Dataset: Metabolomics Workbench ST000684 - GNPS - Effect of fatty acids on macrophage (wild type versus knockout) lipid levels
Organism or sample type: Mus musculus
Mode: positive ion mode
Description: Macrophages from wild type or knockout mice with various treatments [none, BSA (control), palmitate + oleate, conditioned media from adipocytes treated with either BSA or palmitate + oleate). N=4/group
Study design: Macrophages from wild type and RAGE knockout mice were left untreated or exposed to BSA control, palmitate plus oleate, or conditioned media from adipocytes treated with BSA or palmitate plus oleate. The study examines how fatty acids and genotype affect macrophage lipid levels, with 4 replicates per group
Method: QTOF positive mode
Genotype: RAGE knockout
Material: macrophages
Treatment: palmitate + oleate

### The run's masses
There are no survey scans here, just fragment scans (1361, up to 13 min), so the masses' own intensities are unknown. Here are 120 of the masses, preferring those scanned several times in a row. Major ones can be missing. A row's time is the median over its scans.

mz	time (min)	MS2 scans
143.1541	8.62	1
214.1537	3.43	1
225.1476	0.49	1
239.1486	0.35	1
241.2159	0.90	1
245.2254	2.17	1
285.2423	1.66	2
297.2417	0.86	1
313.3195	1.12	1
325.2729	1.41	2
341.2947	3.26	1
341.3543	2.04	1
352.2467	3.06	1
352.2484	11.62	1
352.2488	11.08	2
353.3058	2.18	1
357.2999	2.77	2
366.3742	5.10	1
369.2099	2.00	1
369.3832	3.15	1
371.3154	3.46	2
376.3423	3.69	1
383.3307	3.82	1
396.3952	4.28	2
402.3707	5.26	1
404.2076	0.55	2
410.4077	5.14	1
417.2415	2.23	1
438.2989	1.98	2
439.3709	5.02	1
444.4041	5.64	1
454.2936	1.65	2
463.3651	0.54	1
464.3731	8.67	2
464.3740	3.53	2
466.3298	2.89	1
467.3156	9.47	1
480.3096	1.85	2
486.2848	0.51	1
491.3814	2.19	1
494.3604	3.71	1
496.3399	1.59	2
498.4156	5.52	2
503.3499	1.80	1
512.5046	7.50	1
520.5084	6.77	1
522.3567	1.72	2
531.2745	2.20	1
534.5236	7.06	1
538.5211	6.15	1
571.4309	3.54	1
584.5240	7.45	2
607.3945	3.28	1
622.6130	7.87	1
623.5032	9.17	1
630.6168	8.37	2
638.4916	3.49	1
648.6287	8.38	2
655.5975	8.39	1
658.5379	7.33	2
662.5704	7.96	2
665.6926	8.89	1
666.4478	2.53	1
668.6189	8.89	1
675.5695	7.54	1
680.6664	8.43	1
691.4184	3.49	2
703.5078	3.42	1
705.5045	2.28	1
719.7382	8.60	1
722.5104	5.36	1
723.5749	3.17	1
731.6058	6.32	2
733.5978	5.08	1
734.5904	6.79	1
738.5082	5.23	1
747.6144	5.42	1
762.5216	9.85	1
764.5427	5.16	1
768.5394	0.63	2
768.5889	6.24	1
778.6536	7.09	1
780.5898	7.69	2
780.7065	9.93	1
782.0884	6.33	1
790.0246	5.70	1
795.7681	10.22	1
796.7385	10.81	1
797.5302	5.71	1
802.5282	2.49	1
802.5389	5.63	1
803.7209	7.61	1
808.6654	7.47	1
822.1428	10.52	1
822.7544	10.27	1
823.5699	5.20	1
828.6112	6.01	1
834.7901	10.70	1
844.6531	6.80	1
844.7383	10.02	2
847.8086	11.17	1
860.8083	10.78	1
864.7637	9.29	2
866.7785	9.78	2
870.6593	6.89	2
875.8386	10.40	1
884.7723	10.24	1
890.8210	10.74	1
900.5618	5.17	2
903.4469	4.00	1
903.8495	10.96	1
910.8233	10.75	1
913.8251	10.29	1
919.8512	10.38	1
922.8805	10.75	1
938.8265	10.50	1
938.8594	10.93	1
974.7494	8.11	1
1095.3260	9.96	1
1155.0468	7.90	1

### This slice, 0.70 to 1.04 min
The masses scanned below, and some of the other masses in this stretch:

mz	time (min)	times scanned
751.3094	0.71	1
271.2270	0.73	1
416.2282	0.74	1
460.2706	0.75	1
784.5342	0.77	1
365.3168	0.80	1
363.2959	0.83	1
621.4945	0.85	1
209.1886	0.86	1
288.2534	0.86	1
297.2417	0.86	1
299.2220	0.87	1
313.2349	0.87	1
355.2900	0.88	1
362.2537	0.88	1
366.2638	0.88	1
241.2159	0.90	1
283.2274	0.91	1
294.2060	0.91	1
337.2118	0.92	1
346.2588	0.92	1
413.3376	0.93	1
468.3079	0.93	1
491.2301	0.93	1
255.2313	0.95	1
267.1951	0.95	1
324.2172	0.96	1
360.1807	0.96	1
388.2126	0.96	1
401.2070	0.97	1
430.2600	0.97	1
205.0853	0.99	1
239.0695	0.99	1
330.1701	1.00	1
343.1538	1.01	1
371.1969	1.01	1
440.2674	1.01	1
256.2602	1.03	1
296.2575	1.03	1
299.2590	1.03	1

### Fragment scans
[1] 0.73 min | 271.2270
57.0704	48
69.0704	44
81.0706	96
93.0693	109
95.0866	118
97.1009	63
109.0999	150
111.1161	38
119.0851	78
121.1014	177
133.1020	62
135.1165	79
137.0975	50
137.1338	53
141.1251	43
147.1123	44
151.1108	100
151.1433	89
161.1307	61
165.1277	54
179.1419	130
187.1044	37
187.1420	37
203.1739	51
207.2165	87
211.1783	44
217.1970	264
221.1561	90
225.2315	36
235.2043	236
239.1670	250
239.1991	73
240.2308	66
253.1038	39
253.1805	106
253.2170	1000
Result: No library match. Ranked ion formulas (unconfirmed): C16H31O3+ 0.91. Under C16H31O3+: assigned ions: 253.2170 C16H29O2+, 239.1991 C15H27O2+, 235.2043 C16H27O+, 135.1165 C10H15+, 133.1020 C10H13+, 121.1014 C9H13+, 119.0851 C9H11+, 97.1009 C7H13+, 95.0866 C7H11+, 93.0693 C7H9+, 81.0706 C6H9+, 69.0704 C5H9+, 57.0704 C4H9+. Losses from the precursor: H2O to 253.2170.

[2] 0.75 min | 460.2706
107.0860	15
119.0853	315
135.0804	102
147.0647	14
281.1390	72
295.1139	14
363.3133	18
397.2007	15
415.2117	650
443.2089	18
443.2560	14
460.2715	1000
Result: Tentative composition C26H38NO6+.
Peaks:
  119.0853: C9H11+
  135.0804: C9H11O+
  281.1390: C15H21O5+ (loss of C11H17NO)
  415.2117: C24H31O6+ (loss of C2H7N)
  460.2715: C26H38NO6+ precursor

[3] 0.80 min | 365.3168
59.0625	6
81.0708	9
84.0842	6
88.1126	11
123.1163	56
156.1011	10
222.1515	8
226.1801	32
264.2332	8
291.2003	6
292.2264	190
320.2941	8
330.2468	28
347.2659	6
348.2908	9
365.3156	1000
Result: Ion C22H41N2O2+, likely [M+H]+ of C22H40N2O2; structure open.
Ranked candidates for C22H40N2O2 [M+H]+:
  CCC(C)(CC)C1C(=O)N(C2CC(C)(C)NC(C)(C)C2)C(=O)C1C(C)C, p=0.06
  CCCCCCCCCC1CC(=O)N(C2CC(C)(C)NC(C)(C)C2)C1=O (in silico), p=0.04
  not listed, p=0.90
Peaks:
  81.0708: C6H9+
  88.1126: C5H14N+
  123.1163: C9H15+
  156.1011: C8H14NO2+
  226.1801: C13H24NO2+ (loss of C9H17N)
  264.2332: C17H30NO+ (loss of C5H11NO)
  292.2264: C18H30NO2+ (loss of C4H11N)
  320.2941: C21H38NO+ (loss of CH3NO)
  348.2908: C22H38NO2+ (loss of NH3)
  365.3156: C22H41N2O2+ precursor

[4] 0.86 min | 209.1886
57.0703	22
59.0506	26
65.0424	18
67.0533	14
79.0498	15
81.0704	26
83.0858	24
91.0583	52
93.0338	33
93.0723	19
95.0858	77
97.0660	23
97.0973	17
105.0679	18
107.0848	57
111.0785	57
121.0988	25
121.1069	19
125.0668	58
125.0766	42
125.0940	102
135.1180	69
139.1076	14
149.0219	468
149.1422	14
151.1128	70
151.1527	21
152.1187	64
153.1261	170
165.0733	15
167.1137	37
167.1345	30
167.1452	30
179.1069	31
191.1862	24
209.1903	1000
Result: Tentative composition C14H25O+. This scan alone may not settle the call.

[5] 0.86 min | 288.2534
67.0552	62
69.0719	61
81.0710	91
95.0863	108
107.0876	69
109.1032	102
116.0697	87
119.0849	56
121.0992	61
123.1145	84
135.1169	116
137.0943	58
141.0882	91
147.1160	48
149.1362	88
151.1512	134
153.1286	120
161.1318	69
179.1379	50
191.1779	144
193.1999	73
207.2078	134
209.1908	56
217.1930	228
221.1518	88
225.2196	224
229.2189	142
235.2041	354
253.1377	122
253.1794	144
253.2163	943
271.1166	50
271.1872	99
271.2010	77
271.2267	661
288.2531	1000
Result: Ion C16H34NO3+, likely [M+NH4]+ of C16H30O3; structure open. This scan alone may not settle the call.
Peaks:
  67.0552: C5H7+
  95.0863: C7H11+
  119.0849: C9H11+
  135.1169: C10H15+
  147.1160: C11H15+
  209.1908: C14H25O+
  235.2041: C16H27O+ (loss of 2 H2O + NH3)
  253.2163: C16H29O2+ (loss of H2O + NH3)
  271.2267: C16H31O3+ (loss of NH3)
  288.2531: C16H34NO3+ precursor

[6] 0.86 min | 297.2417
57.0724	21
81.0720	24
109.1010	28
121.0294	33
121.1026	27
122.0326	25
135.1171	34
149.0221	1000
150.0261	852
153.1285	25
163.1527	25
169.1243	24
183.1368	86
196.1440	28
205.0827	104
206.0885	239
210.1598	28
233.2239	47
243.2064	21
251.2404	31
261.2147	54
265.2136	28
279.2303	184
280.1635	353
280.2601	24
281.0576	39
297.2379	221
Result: Tentative composition C18H33O3+. Another ion of the same compound would help confirm this. Some main peaks are unassigned, so the spectrum may be mixed.

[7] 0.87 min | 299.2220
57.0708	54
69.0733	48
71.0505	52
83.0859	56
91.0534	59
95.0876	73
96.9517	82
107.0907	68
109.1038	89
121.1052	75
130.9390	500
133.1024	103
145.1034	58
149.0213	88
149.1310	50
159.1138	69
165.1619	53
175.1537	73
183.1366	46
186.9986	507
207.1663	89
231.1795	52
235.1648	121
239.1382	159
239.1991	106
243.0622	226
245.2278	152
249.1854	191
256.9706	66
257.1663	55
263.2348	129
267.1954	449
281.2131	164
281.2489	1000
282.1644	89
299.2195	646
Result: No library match. No confident formula. Losses from the precursor: CH4O to 267.1954. By mass alone: 83.0859 C6H11+, 57.0708 C4H9+.

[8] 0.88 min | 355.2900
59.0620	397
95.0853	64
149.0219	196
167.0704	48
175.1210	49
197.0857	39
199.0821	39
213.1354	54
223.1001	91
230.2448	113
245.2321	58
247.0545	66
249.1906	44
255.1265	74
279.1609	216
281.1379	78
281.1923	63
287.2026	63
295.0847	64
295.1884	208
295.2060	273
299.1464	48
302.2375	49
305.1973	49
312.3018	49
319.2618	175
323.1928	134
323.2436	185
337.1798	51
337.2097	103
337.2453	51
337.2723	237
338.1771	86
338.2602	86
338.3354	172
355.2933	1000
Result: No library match. No confident formula. By mass alone: 95.0853 C7H11+.

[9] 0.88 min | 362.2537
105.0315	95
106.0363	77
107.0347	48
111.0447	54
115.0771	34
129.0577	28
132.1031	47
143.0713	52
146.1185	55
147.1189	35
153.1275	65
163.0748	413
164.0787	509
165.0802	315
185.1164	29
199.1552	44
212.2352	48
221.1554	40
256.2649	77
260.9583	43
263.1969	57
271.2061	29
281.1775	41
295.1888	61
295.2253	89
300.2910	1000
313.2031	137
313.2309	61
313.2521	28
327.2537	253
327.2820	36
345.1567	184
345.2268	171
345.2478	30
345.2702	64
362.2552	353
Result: Tentative composition C18H36NO6+. The call may need more than this one scan.

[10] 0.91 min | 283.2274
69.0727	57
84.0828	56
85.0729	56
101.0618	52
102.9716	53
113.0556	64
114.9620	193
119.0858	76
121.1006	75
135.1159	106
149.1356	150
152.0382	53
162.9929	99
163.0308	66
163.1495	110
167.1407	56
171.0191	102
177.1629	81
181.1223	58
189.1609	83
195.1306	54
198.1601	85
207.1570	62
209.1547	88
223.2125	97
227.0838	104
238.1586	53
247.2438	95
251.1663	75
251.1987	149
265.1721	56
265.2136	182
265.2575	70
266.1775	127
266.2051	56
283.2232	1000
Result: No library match. No confident formula. By mass alone: 121.1006 C9H13+.

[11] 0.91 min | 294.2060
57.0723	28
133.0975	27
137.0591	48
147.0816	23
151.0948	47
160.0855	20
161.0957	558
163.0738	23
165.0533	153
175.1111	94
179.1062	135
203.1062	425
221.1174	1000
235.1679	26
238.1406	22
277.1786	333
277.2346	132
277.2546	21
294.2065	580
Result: Ion formula C17H28NO3+; adduct and structure open.
Peaks:
  137.0591: C8H9O2+ (loss of C9H19NO)
  161.0957: C11H13O+ (loss of C6H15NO2)
  175.1111: C12H15O+ (loss of C5H13NO2)
  179.1062: C11H15O2+ (loss of C6H13NO)
  221.1174: C13H17O3+ (loss of C4H11N)
  277.1786: C17H25O3+ (loss of NH3)
  294.2065: C17H28NO3+ precursor

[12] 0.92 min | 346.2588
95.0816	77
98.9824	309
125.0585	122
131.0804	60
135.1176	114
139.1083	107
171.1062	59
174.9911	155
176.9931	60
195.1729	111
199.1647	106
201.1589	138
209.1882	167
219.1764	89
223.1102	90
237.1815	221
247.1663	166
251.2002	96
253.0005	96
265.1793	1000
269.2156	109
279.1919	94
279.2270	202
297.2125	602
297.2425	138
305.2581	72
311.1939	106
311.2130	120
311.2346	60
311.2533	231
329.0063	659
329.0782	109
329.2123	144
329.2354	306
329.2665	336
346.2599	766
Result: Tentative composition C18H36NO5+.

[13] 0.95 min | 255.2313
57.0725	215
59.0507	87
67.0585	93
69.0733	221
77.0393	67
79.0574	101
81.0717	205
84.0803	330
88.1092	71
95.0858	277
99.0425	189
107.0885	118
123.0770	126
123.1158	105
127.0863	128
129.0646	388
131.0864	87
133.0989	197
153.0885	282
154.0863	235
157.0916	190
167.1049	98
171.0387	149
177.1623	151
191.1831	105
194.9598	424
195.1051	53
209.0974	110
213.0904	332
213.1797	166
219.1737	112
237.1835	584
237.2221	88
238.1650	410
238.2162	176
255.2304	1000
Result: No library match. No confident formula. By mass alone: 95.0858 C7H11+.

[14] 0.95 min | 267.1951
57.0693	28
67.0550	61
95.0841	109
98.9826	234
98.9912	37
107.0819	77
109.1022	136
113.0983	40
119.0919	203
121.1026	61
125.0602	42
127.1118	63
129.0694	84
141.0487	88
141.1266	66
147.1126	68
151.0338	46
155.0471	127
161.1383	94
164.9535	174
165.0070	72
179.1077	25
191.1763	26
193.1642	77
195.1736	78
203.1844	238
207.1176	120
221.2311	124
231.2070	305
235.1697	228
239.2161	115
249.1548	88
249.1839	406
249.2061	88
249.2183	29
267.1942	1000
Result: Ion formula C16H27O3+; adduct and structure open.

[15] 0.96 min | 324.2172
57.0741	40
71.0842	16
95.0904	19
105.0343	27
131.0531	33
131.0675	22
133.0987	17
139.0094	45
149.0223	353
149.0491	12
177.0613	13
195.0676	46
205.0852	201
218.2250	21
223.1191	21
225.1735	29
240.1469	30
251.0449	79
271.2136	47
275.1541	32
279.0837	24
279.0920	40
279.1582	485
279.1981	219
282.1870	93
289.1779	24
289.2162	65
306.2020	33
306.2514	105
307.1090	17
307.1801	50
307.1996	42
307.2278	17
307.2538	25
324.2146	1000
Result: Tentative composition C18H30NO4+. Likely class: Benzene and substituted derivatives.
Peaks:
  105.0343: C7H5O+
  149.0223: C8H5O3+
  279.1582: C16H23O4+ (loss of C2H7N)
  289.1779: C18H25O3+ (loss of H2O + NH3)
  324.2146: C18H30NO4+ precursor

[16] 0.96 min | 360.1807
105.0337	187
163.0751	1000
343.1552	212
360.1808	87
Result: Tentatively Di(propylene glycol) dibenzoate, CC(COCC(C)OC(=O)c1ccccc1)OC(=O)c1ccccc1 or a related isomer (C20H22O5, [M+NH4]+).
Ranked candidates for C20H22O5 [M+NH4]+:
  Di(propylene glycol) dibenzoate, CC(COCC(C)OC(=O)c1ccccc1)OC(=O)c1ccccc1, p=0.40
  3-(3-benzoyloxypropoxy)propyl benzoate, O=C(OCCCOCCCOC(=O)c1ccccc1)c1ccccc1, p=0.08
  2-(2-benzoyloxypropoxy)propyl benzoate, CC(COC(=O)c1ccccc1)OCC(C)OC(=O)c1ccccc1, p=0.04
  2-(1-benzoyloxypropan-2-yloxy)propyl benzoate, CC(COC(=O)c1ccccc1)OC(C)COC(=O)c1ccccc1, p=0.03
  not listed, p=0.45
Peaks:
  105.0337: C7H5O+
  163.0751: C10H11O2+ (loss of C10H15NO3)
  343.1552: C20H23O5+ (loss of NH3)
  360.1808: C20H26NO5+ precursor

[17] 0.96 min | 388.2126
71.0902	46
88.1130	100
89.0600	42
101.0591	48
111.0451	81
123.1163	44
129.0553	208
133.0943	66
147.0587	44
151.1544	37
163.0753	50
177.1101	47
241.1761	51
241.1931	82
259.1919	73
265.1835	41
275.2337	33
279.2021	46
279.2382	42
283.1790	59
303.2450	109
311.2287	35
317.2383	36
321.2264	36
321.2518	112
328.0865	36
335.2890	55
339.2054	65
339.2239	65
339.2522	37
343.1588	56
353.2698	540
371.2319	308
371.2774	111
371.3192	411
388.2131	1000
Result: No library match. No confident formula. By mass alone: 129.0553 C6H9O3+, 123.1163 C9H15+, 111.0451 C6H7O2+, 89.0600 C4H9O2+, 88.1130 C5H14N+.

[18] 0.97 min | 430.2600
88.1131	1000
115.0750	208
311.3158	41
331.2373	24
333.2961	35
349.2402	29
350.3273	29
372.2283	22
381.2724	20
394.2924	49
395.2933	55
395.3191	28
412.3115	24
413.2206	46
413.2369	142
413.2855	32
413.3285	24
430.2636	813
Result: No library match. Ranked ion formulas (unconfirmed): C25H37ClN3O+ 0.27. By mass alone: 88.1131 C5H14N+.

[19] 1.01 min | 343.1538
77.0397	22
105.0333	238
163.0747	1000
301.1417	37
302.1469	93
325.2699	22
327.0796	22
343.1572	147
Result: Comes out with scan 16, and the two masses fit one molecule, C20H22O5, as [M+NH4]+ there and [M+H]+ here. Tentatively Di(propylene glycol) dibenzoate, CC(COCC(C)OC(=O)c1ccccc1)OC(=O)c1ccccc1 (C20H22O5, [M+H]+). Likely class: Benzene and substituted derivatives.
Ranked candidates for C20H22O5 [M+H]+:
  Di(propylene glycol) dibenzoate, CC(COCC(C)OC(=O)c1ccccc1)OC(=O)c1ccccc1, p=0.69
  2-(2-benzoyloxypropoxy)propyl benzoate, CC(COC(=O)c1ccccc1)OCC(C)OC(=O)c1ccccc1, p=0.09
  3-(3-benzoyloxypropoxy)propyl benzoate, O=C(OCCCOCCCOC(=O)c1ccccc1)c1ccccc1, p=0.08
  2-(1-benzoyloxypropan-2-yloxy)propyl benzoate, CC(COC(=O)c1ccccc1)OC(C)COC(=O)c1ccccc1, p=0.08
  not listed, p=0.06
Peaks:
  105.0333: C7H5O+
  163.0747: C10H11O2+ (loss of C10H12O3)
  343.1572: C20H23O5+ precursor

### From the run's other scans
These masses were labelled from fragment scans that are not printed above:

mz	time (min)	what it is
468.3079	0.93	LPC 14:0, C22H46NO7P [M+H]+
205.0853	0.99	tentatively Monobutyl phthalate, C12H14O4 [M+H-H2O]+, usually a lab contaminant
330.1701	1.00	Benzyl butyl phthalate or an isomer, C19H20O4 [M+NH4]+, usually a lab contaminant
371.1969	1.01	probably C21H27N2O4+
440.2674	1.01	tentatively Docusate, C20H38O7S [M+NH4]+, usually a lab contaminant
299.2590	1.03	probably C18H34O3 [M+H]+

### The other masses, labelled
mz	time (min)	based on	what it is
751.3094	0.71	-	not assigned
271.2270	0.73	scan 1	not assigned
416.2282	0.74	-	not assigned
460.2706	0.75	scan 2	tentatively C26H38NO6+
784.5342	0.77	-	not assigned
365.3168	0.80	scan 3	probably C22H40N2O2 [M+H]+
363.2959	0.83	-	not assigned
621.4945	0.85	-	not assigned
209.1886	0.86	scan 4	tentatively C14H25O+
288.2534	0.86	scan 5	probably C16H30O3 [M+NH4]+
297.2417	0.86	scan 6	tentatively C18H33O3+ (the spectrum may be mixed)
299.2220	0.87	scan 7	not assigned
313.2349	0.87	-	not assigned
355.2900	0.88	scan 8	not assigned
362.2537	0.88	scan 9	tentatively C18H36NO6+
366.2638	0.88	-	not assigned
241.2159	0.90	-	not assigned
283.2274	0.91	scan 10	not assigned
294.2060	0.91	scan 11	C17H28NO3+
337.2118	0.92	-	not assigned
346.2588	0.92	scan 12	tentatively C18H36NO5+
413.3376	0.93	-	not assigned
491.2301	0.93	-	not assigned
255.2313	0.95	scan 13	not assigned
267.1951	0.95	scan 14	probably C16H27O3+
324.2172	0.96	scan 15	tentatively C18H30NO4+
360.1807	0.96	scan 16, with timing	probably [M+NH4]+ of the molecule that gives 343.1538 (tentatively Di(propylene glycol) dibenzoate), usually a lab contaminant
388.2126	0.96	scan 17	not assigned
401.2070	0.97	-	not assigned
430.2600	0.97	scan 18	not assigned
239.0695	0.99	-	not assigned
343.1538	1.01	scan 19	tentatively Di(propylene glycol) dibenzoate, C20H22O5 [M+H]+, usually a lab contaminant
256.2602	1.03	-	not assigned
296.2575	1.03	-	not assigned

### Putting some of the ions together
- At 1.01 min, 2 masses probably come from one molecule, tentatively Di(propylene glycol) dibenzoate (C20H22O5), usually a lab contaminant: 343.1538 [M+H]+ and 360.1807 [M+NH4]+.